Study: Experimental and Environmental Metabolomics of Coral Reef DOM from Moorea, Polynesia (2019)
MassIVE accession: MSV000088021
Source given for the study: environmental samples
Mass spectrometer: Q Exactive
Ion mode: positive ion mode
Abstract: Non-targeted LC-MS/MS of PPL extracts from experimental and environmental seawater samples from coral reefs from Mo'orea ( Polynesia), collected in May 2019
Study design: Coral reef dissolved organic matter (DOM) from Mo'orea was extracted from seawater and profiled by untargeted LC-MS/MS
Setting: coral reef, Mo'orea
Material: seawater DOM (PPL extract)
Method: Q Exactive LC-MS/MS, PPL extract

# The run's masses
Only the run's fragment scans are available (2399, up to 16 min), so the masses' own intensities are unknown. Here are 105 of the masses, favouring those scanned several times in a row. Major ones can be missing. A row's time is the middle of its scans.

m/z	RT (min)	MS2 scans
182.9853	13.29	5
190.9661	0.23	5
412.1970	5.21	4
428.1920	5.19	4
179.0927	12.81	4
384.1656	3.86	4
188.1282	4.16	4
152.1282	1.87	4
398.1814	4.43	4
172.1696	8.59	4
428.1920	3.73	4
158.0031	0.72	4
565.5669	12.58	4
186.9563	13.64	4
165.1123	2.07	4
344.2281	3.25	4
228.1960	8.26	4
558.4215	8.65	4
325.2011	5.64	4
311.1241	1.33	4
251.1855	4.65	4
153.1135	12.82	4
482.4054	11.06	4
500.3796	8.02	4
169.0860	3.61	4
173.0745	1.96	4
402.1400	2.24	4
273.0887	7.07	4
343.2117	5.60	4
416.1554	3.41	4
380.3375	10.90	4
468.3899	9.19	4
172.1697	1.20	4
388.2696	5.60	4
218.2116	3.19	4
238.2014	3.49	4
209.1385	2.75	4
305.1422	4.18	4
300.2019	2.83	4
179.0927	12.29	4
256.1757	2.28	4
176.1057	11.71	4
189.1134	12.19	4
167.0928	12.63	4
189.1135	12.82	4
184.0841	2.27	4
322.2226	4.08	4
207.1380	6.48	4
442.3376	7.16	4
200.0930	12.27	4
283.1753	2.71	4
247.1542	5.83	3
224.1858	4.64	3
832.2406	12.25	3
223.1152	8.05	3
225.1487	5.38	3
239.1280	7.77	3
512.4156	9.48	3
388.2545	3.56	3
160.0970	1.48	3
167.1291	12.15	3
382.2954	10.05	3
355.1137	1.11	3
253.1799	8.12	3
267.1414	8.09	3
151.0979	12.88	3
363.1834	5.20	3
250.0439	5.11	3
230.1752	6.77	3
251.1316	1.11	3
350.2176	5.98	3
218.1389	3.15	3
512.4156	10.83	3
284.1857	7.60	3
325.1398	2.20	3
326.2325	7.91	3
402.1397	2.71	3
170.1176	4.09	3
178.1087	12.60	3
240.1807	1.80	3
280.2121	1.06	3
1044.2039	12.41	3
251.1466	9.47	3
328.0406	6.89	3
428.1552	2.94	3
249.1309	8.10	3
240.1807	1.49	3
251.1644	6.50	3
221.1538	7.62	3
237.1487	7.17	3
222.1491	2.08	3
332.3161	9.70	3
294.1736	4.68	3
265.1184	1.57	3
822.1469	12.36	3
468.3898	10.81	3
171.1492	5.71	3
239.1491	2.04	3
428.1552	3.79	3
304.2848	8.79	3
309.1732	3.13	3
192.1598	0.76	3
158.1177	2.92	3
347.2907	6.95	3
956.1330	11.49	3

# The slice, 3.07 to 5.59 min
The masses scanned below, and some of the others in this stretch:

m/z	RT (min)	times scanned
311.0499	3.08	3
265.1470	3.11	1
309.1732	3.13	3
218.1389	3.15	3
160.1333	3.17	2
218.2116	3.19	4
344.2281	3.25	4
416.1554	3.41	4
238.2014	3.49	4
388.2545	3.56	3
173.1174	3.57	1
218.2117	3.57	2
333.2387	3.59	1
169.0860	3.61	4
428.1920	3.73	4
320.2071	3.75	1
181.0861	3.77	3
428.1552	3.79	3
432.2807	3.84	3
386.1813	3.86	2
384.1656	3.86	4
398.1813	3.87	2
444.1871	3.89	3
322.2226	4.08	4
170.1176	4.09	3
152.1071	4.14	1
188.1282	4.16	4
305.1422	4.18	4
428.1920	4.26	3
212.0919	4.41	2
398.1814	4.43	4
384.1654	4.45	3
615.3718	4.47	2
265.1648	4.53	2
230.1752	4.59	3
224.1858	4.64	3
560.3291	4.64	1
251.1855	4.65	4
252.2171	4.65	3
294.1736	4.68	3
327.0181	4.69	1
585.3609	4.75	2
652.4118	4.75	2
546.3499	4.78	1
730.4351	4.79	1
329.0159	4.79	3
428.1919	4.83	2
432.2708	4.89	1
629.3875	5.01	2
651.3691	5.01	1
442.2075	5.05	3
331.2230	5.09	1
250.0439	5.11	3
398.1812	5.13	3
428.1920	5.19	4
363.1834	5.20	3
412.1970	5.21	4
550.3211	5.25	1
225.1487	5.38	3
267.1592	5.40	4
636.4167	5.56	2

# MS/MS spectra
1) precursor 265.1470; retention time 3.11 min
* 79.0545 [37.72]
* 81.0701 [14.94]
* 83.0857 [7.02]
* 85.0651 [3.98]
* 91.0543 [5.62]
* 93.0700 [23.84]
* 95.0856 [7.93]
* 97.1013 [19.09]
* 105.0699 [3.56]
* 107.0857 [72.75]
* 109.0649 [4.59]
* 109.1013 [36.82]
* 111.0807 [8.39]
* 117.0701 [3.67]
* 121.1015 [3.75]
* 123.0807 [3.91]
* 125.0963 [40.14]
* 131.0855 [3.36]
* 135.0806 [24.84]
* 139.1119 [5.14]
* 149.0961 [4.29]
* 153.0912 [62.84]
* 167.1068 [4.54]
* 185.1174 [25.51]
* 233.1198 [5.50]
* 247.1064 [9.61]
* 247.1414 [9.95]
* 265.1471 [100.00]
Ion C12H25O4S+; neutral C12H24O4S, RDBE 1; structure open.
Peaks:
  265.1471 precursor
  185.1174 C10H17O3+
  167.1068 C10H15O2+
  153.0912 C9H13O2+
  149.0961 C10H13O+
  139.1119 C9H15O+
  135.0806 C9H11O+
  131.0855 C10H11+
  125.0963 C8H13O+
  123.0807 C8H11O+
  121.1015 C9H13+
  117.0701 C9H9+
  111.0807 C7H11O+
  109.1013 C8H13+
  109.0649 C7H9O+
  107.0857 C8H11+
  105.0699 C8H9+
  97.1013 C7H13+ loss of C5H12O4S
  95.0856 C7H11+
  93.0700 C7H9+
  91.0543 C7H7+
  85.0651 C5H9O+ loss of C7H16O3S
  83.0857 C6H11+ loss of C6H14O4S
  81.0701 C6H9+
  79.0545 C6H7+

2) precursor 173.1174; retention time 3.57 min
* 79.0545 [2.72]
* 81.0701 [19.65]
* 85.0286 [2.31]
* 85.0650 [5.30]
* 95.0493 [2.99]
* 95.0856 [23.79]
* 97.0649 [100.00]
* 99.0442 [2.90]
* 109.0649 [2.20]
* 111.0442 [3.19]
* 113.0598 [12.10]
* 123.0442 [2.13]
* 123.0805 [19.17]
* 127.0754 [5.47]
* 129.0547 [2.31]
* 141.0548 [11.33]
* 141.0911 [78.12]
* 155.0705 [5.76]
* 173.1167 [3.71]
The ion is C9H17O3+.
Peaks:
  173.1167 precursor
  141.0911 C8H13O2+ loss of CH4O
  127.0754 C7H11O2+ loss of C2H6O
  123.0805 C8H11O+
  113.0598 C6H9O2+ loss of C3H8O
  97.0649 C6H9O+ loss of C3H8O2
  95.0856 C7H11+ loss of C2H6O3
  85.0650 C5H9O+ loss of C4H8O2
  81.0701 C6H9+ loss of C3H8O3

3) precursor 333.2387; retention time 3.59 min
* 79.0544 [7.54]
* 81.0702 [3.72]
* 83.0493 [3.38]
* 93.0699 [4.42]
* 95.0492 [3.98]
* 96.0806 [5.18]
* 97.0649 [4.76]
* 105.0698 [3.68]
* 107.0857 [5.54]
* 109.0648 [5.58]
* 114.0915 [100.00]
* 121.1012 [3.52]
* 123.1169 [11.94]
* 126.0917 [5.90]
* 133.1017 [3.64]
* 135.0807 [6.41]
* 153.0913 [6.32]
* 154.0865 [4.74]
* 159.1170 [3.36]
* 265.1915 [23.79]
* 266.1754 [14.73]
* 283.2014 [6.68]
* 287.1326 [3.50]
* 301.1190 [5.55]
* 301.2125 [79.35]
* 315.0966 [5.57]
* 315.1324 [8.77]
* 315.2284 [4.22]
The ion is C16H33N2O5+.
Peaks:
  315.2284 C16H31N2O4+ loss of H2O
  301.2125 C15H29N2O4+ loss of CH4O
  283.2014 C15H27N2O3+
  266.1754 C15H24NO3+
  265.1915 C15H25N2O2+
  154.0865 C8H12NO2+
  153.0913 C9H13O2+
  135.0807 C9H11O+
  126.0917 C7H12NO+
  123.1169 C9H15+
  114.0915 C6H12NO+
  109.0648 C7H9O+
  107.0857 C8H11+
  97.0649 C6H9O+
  96.0806 C6H10N+
  93.0699 C7H9+
  79.0544 C6H7+

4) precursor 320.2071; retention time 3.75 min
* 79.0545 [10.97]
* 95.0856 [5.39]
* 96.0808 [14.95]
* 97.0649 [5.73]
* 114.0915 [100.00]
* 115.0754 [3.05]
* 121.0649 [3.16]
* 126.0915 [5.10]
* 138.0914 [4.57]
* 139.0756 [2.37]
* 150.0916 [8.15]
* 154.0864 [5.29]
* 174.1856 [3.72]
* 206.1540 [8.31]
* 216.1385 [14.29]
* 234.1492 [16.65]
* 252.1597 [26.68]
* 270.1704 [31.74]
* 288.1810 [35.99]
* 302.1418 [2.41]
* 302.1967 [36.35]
Ion C15H30NO6+, likely [M+H]+ of C15H29NO6; structure open.
Peaks:
  302.1967 C15H28NO5+ loss of H2O
  288.1810 C14H26NO5+ loss of CH4O
  270.1704 C14H24NO4+
  252.1597 C14H22NO3+
  234.1492 C14H20NO2+
  216.1385 C14H18NO+
  206.1540 C13H20NO+
  154.0864 C8H12NO2+
  150.0916 C9H12NO+
  138.0914 C8H12NO+
  126.0915 C7H12NO+ loss of C8H18O5
  114.0915 C6H12NO+
  97.0649 C6H9O+
  96.0808 C6H10N+
  95.0856 C7H11+
  79.0545 C6H7+

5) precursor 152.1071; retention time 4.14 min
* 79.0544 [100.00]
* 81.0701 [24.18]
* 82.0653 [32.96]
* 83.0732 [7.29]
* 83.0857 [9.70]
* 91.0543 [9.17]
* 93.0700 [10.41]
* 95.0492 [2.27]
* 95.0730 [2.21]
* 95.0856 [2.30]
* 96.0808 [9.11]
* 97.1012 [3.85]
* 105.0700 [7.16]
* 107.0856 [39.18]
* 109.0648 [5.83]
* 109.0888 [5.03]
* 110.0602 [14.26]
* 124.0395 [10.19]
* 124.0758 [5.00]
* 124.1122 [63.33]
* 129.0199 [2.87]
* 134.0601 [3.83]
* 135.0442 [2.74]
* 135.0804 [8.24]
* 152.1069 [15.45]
The ion is C9H14NO+.
Peaks:
  152.1069 precursor
  135.0804 C9H11O+ loss of NH3
  124.1122 C8H14N+ loss of CO
  124.0758 C7H10NO+ loss of C2H4
  110.0602 C6H8NO+ loss of C3H6
  109.0648 C7H9O+ loss of C2H5N
  107.0856 C8H11+ loss of CH3NO
  105.0700 C8H9+ loss of CH5NO
  96.0808 C6H10N+ loss of C3H4O
  93.0700 C7H9+ loss of C2H5NO
  91.0543 C7H7+ loss of C2H7NO
  83.0857 C6H11+ loss of C3H3NO
  82.0653 C5H8N+ loss of C4H6O
  81.0701 C6H9+ loss of C3H5NO
  79.0544 C6H7+ loss of C3H7NO

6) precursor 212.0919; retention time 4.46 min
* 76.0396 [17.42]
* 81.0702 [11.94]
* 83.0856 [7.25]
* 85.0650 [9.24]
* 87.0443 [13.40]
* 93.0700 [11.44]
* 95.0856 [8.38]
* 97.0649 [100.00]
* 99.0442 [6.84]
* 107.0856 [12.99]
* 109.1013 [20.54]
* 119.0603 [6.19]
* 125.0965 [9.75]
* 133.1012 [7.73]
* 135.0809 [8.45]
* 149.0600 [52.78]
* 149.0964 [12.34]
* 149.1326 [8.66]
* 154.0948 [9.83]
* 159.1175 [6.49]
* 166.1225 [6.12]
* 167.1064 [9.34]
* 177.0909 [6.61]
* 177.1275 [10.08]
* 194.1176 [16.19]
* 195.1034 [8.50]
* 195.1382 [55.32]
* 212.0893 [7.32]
The ion is C10H14NO4+.
Peaks:
  149.0600 C9H9O2+ loss of CH5NO2
  135.0809 C9H11O+ loss of CH3NO3
  125.0965 C8H13O+ loss of C2HNO3
  109.1013 C8H13+ loss of C2HNO4
  107.0856 C8H11+ loss of C2H3NO4
  99.0442 C5H7O2+ loss of C5H7NO2
  97.0649 C6H9O+ loss of C4H5NO3
  95.0856 C7H11+ loss of C3H3NO4
  93.0700 C7H9+ loss of C3H5NO4
  87.0443 C4H7O2+ loss of C6H7NO2
  85.0650 C5H9O+ loss of C5H5NO3
  83.0856 C6H11+ loss of C4H3NO4
  81.0702 C6H9+ loss of C4H5NO4
  76.0396 C2H6NO2+ loss of C8H8O2

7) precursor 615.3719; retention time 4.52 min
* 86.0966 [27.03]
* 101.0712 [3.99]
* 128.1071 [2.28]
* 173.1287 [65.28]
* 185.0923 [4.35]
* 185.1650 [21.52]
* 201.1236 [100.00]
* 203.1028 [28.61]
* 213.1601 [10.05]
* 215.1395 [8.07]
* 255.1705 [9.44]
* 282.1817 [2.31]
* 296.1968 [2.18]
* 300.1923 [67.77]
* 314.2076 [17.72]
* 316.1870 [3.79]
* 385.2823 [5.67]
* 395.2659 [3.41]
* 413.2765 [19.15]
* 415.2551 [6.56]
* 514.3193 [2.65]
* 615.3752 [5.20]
Ion C28H51N6O9+, likely [M+H]+ of C28H50N6O9; structure open. Likely class: Carboxylic acids and derivatives.
Peaks:
  615.3752 precursor
  415.2551 C19H35N4O6+
  413.2765 C20H37N4O5+
  385.2823 C19H37N4O4+
  314.2076 C15H28N3O4+
  300.1923 C14H26N3O4+
  255.1705 C13H23N2O3+
  215.1395 C10H19N2O3+
  213.1601 C11H21N2O2+
  203.1028 C8H15N2O4+
  201.1236 C9H17N2O3+
  185.1650 C10H21N2O+
  185.0923 C8H13N2O3+
  173.1287 C8H17N2O2+
  86.0966 C5H12N+

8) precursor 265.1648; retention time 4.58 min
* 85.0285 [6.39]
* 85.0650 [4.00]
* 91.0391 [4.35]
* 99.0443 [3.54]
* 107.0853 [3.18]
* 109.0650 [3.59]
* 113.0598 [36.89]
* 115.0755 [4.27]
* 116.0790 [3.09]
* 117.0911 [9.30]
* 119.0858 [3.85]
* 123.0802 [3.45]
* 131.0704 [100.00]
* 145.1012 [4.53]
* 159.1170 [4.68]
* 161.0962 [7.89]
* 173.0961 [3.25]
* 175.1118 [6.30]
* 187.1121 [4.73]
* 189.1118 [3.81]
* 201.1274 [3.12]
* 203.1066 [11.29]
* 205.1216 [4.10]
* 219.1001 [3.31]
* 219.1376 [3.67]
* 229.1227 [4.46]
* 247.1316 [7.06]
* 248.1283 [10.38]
Ion C12H25O6+, likely [M+H]+ of C12H24O6; structure open.
Peaks:
  175.1118 C12H15O+
  161.0962 C11H13O+
  145.1012 C11H13+
  131.0704 C6H11O3+ loss of C6H14O3
  117.0911 C6H13O2+ loss of C6H12O4
  115.0755 C6H11O2+ loss of C6H14O4
  113.0598 C6H9O2+
  91.0391 C3H7O3+ loss of C9H18O3
  85.0650 C5H9O+ loss of C7H16O5
  85.0285 C4H5O2+

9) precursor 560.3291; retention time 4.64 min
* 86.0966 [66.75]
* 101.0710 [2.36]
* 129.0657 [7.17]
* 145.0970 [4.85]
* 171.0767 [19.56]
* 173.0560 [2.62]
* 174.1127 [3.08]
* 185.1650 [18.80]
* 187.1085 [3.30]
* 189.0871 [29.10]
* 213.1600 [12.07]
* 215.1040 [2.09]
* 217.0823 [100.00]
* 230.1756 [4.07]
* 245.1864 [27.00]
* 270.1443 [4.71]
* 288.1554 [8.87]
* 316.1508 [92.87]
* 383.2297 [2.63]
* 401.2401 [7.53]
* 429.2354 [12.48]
Ion C25H46N5O9+, likely [M+H]+ of C25H45N5O9; structure open. Likely class: Carboxylic acids and derivatives.
Peaks:
  429.2354 C19H33N4O7+ loss of C6H13NO2
  401.2401 C18H33N4O6+ loss of C7H13NO3
  316.1508 C13H22N3O6+
  288.1554 C12H22N3O5+
  270.1443 C12H20N3O4+
  245.1864 C12H25N2O3+
  230.1756 C12H24NO3+
  217.0823 C8H13N2O5+
  213.1600 C11H21N2O2+
  189.0871 C7H13N2O4+
  185.1650 C10H21N2O+
  171.0767 C7H11N2O3+
  145.0970 C6H13N2O2+
  129.0657 C5H9N2O2+
  86.0966 C5H12N+

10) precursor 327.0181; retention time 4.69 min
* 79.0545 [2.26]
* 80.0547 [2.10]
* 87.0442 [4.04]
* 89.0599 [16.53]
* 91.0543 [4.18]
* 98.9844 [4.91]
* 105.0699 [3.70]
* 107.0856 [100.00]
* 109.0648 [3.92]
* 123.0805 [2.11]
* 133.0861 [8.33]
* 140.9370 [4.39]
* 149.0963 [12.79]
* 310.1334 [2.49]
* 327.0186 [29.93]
By mass alone: 107.0856 C8H11+, 89.0599 C4H9O2+. Tentative formulas, best first: C14H13ClO5P+, score 0.13.

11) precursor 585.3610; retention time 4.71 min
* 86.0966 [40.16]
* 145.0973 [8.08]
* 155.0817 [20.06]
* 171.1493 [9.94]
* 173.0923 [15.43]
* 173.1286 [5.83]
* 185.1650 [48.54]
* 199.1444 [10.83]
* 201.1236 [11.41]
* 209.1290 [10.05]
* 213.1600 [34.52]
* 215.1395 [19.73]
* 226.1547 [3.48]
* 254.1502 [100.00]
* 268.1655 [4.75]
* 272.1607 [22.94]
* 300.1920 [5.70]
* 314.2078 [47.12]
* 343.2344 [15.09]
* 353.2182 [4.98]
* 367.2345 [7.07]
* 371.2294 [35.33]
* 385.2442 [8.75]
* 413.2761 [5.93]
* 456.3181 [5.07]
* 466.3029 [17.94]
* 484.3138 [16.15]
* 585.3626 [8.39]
Ion C27H49N6O8+, likely [M+H]+ of C27H48N6O8; structure open.
Peaks:
  585.3626 precursor
  484.3138 C23H42N5O6+ loss of C4H7NO2
  466.3029 C23H40N5O5+ loss of C4H9NO3
  456.3181 C22H42N5O5+ loss of C5H7NO3
  413.2761 C20H37N4O5+ loss of C7H12N2O3
  385.2442 C18H33N4O5+
  371.2294 C17H31N4O5+
  367.2345 C18H31N4O4+
  343.2344 C16H31N4O4+
  314.2078 C15H28N3O4+
  300.1920 C14H26N3O4+
  272.1607 C12H22N3O4+
  268.1655 C13H22N3O3+
  254.1502 C12H20N3O3+
  215.1395 C10H19N2O3+
  213.1600 C11H21N2O2+
  209.1290 C11H17N2O2+
  201.1236 C9H17N2O3+
  199.1444 C10H19N2O2+
  185.1650 C10H21N2O+
  173.1286 C8H17N2O2+
  173.0923 C7H13N2O3+
  171.1493 C9H19N2O+
  155.0817 C7H11N2O2+
  145.0973 C6H13N2O2+
  86.0966 C5H12N+

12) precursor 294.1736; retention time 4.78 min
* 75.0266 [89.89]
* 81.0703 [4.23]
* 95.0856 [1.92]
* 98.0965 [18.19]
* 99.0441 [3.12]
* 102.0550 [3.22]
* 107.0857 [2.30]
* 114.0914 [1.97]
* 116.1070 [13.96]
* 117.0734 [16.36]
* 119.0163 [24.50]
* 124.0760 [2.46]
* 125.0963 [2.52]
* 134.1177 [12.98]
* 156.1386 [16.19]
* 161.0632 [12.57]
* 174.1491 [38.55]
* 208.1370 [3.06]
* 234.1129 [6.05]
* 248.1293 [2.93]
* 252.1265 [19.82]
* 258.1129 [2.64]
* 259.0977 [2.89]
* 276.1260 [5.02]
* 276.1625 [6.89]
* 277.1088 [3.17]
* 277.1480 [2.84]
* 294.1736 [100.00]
Tentative composition C13H28NO4S+.
Peaks:
  294.1736 precursor
  276.1625 C13H26NO3S+ loss of H2O
  252.1265 C10H22NO4S+ loss of C3H6
  174.1491 C9H20NO2+ loss of C4H8O2S
  161.0632 C7H13O2S+ loss of C6H15NO2
  156.1386 C9H18NO+ loss of C4H10O3S
  134.1177 C6H16NO2+ loss of C7H12O2S
  119.0163 C4H7O2S+ loss of C9H21NO2
  117.0734 C6H13S+ loss of C7H15NO4
  116.1070 C6H14NO+ loss of C7H14O3S
  98.0965 C6H12N+ loss of C7H16O4S
  81.0703 C6H9+
  75.0266 C3H7S+

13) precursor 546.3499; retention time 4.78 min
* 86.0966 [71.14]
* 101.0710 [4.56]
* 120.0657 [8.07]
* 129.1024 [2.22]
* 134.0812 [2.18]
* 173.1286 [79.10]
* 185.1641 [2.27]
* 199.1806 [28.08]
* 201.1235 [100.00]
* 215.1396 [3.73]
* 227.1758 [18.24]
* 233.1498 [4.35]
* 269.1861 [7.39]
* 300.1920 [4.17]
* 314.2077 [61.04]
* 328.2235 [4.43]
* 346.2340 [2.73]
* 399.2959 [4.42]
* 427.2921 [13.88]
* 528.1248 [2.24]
Ion C25H48N5O8+, likely [M+H]+ of C25H47N5O8; structure open. Likely class: Carboxylic acids and derivatives.
Peaks:
  427.2921 C21H39N4O5+ loss of C4H9NO3
  399.2959 C20H39N4O4+ loss of C5H9NO4
  328.2235 C16H30N3O4+
  314.2077 C15H28N3O4+
  300.1920 C14H26N3O4+
  269.1861 C14H25N2O3+
  233.1498 C10H21N2O4+
  227.1758 C12H23N2O2+
  201.1235 C9H17N2O3+
  199.1806 C11H23N2O+
  173.1286 C8H17N2O2+
  120.0657 C4H10NO3+
  101.0710 C4H9N2O+
  86.0966 C5H12N+

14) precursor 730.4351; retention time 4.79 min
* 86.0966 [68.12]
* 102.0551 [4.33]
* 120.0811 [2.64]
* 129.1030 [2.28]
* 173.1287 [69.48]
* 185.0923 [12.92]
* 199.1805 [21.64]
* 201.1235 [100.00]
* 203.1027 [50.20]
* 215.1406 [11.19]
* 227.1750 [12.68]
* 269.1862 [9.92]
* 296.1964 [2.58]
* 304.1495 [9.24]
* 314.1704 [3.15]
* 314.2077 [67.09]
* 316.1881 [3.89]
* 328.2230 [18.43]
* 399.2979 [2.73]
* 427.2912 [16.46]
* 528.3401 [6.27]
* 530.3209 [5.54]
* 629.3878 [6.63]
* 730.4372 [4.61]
Tentative composition C33H60N7O11+.
Peaks:
  730.4372 precursor
  629.3878 C29H53N6O9+ loss of C4H7NO2
  328.2230 C16H30N3O4+
  314.2077 C15H28N3O4+
  269.1862 C14H25N2O3+
  227.1750 C12H23N2O2+
  203.1027 C8H15N2O4+
  201.1235 C9H17N2O3+
  199.1805 C11H23N2O+
  185.0923 C8H13N2O3+
  173.1287 C8H17N2O2+
  102.0551 C4H8NO2+
  86.0966 C5H12N+

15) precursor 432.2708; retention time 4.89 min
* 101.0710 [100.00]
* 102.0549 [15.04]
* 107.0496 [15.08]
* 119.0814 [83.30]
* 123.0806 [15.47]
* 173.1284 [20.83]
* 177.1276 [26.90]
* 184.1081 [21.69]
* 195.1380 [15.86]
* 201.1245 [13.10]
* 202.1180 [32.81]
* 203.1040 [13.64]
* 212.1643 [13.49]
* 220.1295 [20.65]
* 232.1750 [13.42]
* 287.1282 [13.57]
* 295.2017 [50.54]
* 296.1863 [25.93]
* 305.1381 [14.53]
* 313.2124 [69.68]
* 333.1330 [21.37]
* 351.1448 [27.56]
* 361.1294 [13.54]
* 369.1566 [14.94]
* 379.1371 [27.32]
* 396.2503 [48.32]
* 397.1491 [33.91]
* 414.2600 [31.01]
Tentative composition C20H38N3O7+.
Peaks:
  414.2600 C20H36N3O6+ loss of H2O
  396.2503 C20H34N3O5+ loss of 2 H2O
  313.2124 C16H29N2O4+ loss of C4H9NO3
  296.1863 C16H26NO4+ loss of C4H12N2O3
  295.2017 C16H27N2O3+ loss of C4H11NO4
  220.1295 C8H18N3O4+
  212.1643 C12H22NO2+
  202.1180 C8H16N3O3+
  201.1245 C9H17N2O3+
  195.1380 C12H19O2+
  184.1081 C8H14N3O2+
  177.1276 C12H17O+
  173.1284 C8H17N2O2+
  123.0806 C8H11O+
  119.0814 C4H11N2O2+
  107.0496 C7H7O+
  102.0549 C4H8NO2+
  101.0710 C4H9N2O+

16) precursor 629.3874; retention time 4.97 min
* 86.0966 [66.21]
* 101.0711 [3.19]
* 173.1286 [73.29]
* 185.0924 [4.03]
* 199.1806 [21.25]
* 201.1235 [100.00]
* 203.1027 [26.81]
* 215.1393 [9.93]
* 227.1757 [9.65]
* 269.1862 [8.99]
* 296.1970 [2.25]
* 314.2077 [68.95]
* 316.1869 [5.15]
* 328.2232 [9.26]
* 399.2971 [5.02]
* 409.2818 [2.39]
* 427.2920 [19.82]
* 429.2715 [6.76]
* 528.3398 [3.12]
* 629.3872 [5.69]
Ion C29H53N6O9+, likely [M+H]+ of C29H52N6O9; structure open. Likely class: Carboxylic acids and derivatives.
Peaks:
  629.3872 precursor
  429.2715 C20H37N4O6+
  399.2971 C20H39N4O4+
  328.2232 C16H30N3O4+
  316.1869 C14H26N3O5+
  314.2077 C15H28N3O4+
  269.1862 C14H25N2O3+
  227.1757 C12H23N2O2+
  215.1393 C10H19N2O3+
  203.1027 C8H15N2O4+
  201.1235 C9H17N2O3+
  199.1806 C11H23N2O+
  185.0924 C8H13N2O3+
  173.1286 C8H17N2O2+
  86.0966 C5H12N+

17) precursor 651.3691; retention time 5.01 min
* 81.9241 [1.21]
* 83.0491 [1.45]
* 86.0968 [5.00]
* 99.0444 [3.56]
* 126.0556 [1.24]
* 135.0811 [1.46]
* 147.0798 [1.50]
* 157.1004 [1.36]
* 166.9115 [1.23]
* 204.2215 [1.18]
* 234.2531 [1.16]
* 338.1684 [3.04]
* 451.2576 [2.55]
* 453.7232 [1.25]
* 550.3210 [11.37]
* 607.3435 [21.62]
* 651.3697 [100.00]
Comes out with scan 16, and the two masses fit one molecule, C29H52N6O9, as [M+H]+ there and [M+Na]+ here. That would make the ion C29H52N6NaO9+.
Peaks:
  651.3697 precursor
  550.3210 C25H45N5NaO7+ loss of C4H7NO2
  451.2576 C24H37NO7+•
  157.1004 C12H13+
  147.0798 C10H11O+
  135.0811 C9H11O+
  126.0556 C6H8NO2+
  99.0444 C5H7O2+
  86.0968 C5H12N+
  83.0491 C5H7O+

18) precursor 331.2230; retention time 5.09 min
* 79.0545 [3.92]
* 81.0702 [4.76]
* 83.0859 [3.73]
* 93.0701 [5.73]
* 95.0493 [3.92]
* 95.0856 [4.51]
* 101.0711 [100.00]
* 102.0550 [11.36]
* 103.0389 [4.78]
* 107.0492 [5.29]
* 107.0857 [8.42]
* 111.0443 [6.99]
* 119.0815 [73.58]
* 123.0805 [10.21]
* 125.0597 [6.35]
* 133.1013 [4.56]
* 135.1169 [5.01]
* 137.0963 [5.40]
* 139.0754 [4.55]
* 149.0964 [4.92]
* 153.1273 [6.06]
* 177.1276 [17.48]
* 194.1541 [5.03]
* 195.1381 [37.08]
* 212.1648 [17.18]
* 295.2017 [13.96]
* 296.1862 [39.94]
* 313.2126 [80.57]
Ion C16H31N2O5+, likely [M+H]+ of C16H30N2O5; structure open.
Peaks:
  313.2126 C16H29N2O4+ loss of H2O
  296.1862 C16H26NO4+ loss of H2O + NH3
  295.2017 C16H27N2O3+ loss of 2 H2O
  212.1648 C12H22NO2+ loss of C4H9NO3
  195.1381 C12H19O2+ loss of C4H12N2O3
  194.1541 C12H20NO+ loss of C4H11NO4
  177.1276 C12H17O+
  153.1273 C10H17O+ loss of C6H14N2O4
  149.0964 C10H13O+
  139.0754 C8H11O2+ loss of C8H20N2O3
  137.0963 C9H13O+ loss of C7H18N2O4
  135.1169 C10H15+ loss of C6H16N2O5
  133.1013 C10H13+
  125.0597 C7H9O2+
  123.0805 C8H11O+
  119.0815 C4H11N2O2+
  111.0443 C6H7O2+
  107.0857 C8H11+
  107.0492 C7H7O+
  103.0389 C4H7O3+
  102.0550 C4H8NO2+
  101.0711 C4H9N2O+
  95.0856 C7H11+
  93.0701 C7H9+
  81.0702 C6H9+

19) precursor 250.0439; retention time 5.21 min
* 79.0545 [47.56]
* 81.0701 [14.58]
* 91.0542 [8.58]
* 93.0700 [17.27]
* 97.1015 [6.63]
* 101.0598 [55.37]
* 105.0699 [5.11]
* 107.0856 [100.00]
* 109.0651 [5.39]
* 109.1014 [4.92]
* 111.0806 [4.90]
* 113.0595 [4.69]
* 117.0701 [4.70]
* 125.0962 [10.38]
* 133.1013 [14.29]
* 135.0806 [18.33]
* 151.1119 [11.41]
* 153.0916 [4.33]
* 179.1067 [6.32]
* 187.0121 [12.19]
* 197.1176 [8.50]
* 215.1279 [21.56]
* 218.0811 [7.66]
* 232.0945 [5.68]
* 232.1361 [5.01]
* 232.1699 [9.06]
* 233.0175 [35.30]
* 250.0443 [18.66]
Ion C9H17BrNO2+, likely [M+NH4]+ of C9H13BrO2; structure open.
Peaks:
  250.0443 precursor
  233.0175 C9H14BrO2+ loss of NH3
  187.0121 C8H12Br+ loss of CH5NO2
  135.0806 C9H11O+
  125.0962 C8H13O+ loss of CH4BrNO
  117.0701 C9H9+
  113.0595 C6H9O2+ loss of C3H8BrN
  111.0806 C7H11O+ loss of C2H6BrNO
  109.1014 C8H13+ loss of CH4BrNO2
  109.0651 C7H9O+
  107.0856 C8H11+
  105.0699 C8H9+
  101.0598 C5H9O2+ loss of C4H8BrN
  97.1015 C7H13+ loss of C2H4BrNO2
  93.0700 C7H9+
  91.0542 C7H7+
  81.0701 C6H9+ loss of C3H8BrNO2
  79.0545 C6H7+

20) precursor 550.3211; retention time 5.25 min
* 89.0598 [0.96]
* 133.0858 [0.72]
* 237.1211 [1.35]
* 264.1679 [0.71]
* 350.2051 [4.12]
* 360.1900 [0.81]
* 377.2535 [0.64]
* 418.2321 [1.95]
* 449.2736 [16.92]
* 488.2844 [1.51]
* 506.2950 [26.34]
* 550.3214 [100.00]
Ion C25H45N5NaO7+, likely [M+Na]+ of C25H45N5O7; structure open.
Peaks:
  550.3214 precursor
  506.2950 C23H41N5NaO6+ loss of C2H4O
  488.2844 C23H39N5NaO5+ loss of C2H6O2
  449.2736 C21H38N4NaO5+ loss of C4H7NO2
  418.2321 C20H33N3NaO5+ loss of C5H12N2O2
  350.2051 C16H29N3NaO4+
  237.1211 C10H18N2NaO3+

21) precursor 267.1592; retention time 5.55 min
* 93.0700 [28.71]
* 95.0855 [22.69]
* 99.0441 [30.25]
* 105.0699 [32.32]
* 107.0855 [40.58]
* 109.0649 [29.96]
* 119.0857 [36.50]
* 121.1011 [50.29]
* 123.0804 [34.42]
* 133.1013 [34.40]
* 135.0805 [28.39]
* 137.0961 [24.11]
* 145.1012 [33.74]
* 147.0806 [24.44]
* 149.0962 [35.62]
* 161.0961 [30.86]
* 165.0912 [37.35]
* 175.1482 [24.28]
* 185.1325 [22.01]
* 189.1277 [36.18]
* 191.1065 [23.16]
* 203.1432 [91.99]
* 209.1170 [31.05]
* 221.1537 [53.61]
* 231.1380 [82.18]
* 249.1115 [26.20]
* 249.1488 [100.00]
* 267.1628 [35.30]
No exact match. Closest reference: parthenolide, C=C1C(=O)OC2C1CCC(C)=CCCC1(C)OC21 ([M+H]+ 249.1485), shifted by +18.0106 (+H2O). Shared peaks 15, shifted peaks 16. Ion formula C15H23O4+. The link is tentative.
Peaks:
  249.1488 C15H21O3+ loss of H2O
  231.1380 C15H19O2+ loss of 2 H2O
  221.1537 C14H21O2+ loss of CH2O2
  209.1170 C12H17O3+ loss of C3H6O
  203.1432 C14H19O+ loss of CH2O2 + H2O
  191.1065 C12H15O2+ loss of C3H8O2
  189.1277 C13H17O+ loss of C2H6O3
  185.1325 C14H17+
  175.1482 C13H19+ loss of C2H4O4
  165.0912 C10H13O2+ loss of C5H10O2
  161.0961 C11H13O+ loss of C4H10O3
  149.0962 C10H13O+ loss of C5H10O3
  147.0806 C10H11O+ loss of C5H12O3
  145.1012 C11H13+ loss of C4H10O4
  137.0961 C9H13O+ loss of C6H10O3
  135.0805 C9H11O+ loss of C6H12O3
  133.1013 C10H13+ loss of C5H10O4
  123.0804 C8H11O+ loss of C7H12O3
  121.1011 C9H13+ loss of C6H10O4
  119.0857 C9H11+ loss of C6H12O4
  109.0649 C7H9O+ loss of C8H14O3
  107.0855 C8H11+ loss of C7H12O4
  105.0699 C8H9+ loss of C7H14O4
  95.0855 C7H11+ loss of C8H12O4
  93.0700 C7H9+ loss of C8H14O4

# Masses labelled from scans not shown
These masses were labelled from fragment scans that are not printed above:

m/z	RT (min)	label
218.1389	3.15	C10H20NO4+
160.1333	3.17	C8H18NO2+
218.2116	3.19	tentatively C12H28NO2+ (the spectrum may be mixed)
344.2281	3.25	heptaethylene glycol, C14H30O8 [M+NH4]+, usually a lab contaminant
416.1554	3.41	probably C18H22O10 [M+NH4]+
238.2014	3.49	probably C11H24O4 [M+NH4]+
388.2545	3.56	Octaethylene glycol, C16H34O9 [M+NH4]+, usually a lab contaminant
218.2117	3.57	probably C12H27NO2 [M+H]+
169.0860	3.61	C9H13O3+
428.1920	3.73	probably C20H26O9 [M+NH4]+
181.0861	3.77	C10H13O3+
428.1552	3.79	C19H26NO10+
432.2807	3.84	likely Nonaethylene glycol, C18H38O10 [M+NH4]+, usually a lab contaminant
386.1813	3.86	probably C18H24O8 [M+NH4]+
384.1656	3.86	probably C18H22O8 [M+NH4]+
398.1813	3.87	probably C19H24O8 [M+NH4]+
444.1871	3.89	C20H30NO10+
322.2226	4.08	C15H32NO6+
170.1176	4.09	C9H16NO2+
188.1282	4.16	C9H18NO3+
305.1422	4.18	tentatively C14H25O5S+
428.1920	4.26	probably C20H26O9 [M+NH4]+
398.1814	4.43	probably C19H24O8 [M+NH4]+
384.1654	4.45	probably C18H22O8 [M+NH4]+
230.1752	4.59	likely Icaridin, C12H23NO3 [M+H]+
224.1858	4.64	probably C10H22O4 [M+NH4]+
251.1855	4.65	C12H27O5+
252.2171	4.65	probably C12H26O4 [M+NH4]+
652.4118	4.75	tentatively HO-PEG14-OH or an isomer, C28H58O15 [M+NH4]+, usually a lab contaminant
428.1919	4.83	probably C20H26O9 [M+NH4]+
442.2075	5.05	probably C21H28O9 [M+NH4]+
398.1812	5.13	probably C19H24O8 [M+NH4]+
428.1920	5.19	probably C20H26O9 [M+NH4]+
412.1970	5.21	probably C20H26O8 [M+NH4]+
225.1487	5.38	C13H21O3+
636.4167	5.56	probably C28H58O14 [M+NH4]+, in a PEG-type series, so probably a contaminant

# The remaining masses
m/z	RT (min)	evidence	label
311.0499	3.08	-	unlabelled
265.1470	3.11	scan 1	C12H25O4S+
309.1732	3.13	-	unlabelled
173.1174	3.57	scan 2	C9H17O3+
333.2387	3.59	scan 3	C16H33N2O5+
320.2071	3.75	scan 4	probably C15H29NO6 [M+H]+
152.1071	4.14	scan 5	C9H14NO+
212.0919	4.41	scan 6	C10H14NO4+
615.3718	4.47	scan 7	probably C28H50N6O9 [M+H]+
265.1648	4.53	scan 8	probably C12H24O6 [M+H]+
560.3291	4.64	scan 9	probably C25H45N5O9 [M+H]+
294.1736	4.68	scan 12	tentatively C13H28NO4S+
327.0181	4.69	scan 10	unlabelled
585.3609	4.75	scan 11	probably C27H48N6O8 [M+H]+
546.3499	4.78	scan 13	probably C25H47N5O8 [M+H]+
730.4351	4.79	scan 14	tentatively C33H60N7O11+
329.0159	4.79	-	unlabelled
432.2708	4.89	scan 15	tentatively C20H38N3O7+
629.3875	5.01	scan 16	probably C29H52N6O9 [M+H]+
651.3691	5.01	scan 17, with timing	probably [M+Na]+ of the molecule that gives 629.3875 (C29H52N6O9)
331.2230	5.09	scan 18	probably C16H30N2O5 [M+H]+
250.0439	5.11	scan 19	probably C9H13BrO2 [M+NH4]+
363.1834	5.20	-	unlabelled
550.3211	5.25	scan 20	probably C25H45N5O7 [M+Na]+
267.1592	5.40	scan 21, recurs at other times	C15H23O4+ (perhaps background, or a peak's tail)

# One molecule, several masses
- At 5.01 min, 2 masses probably come from one molecule, C29H52N6O9: 629.3875 [M+H]+ and 651.3691 [M+Na]+.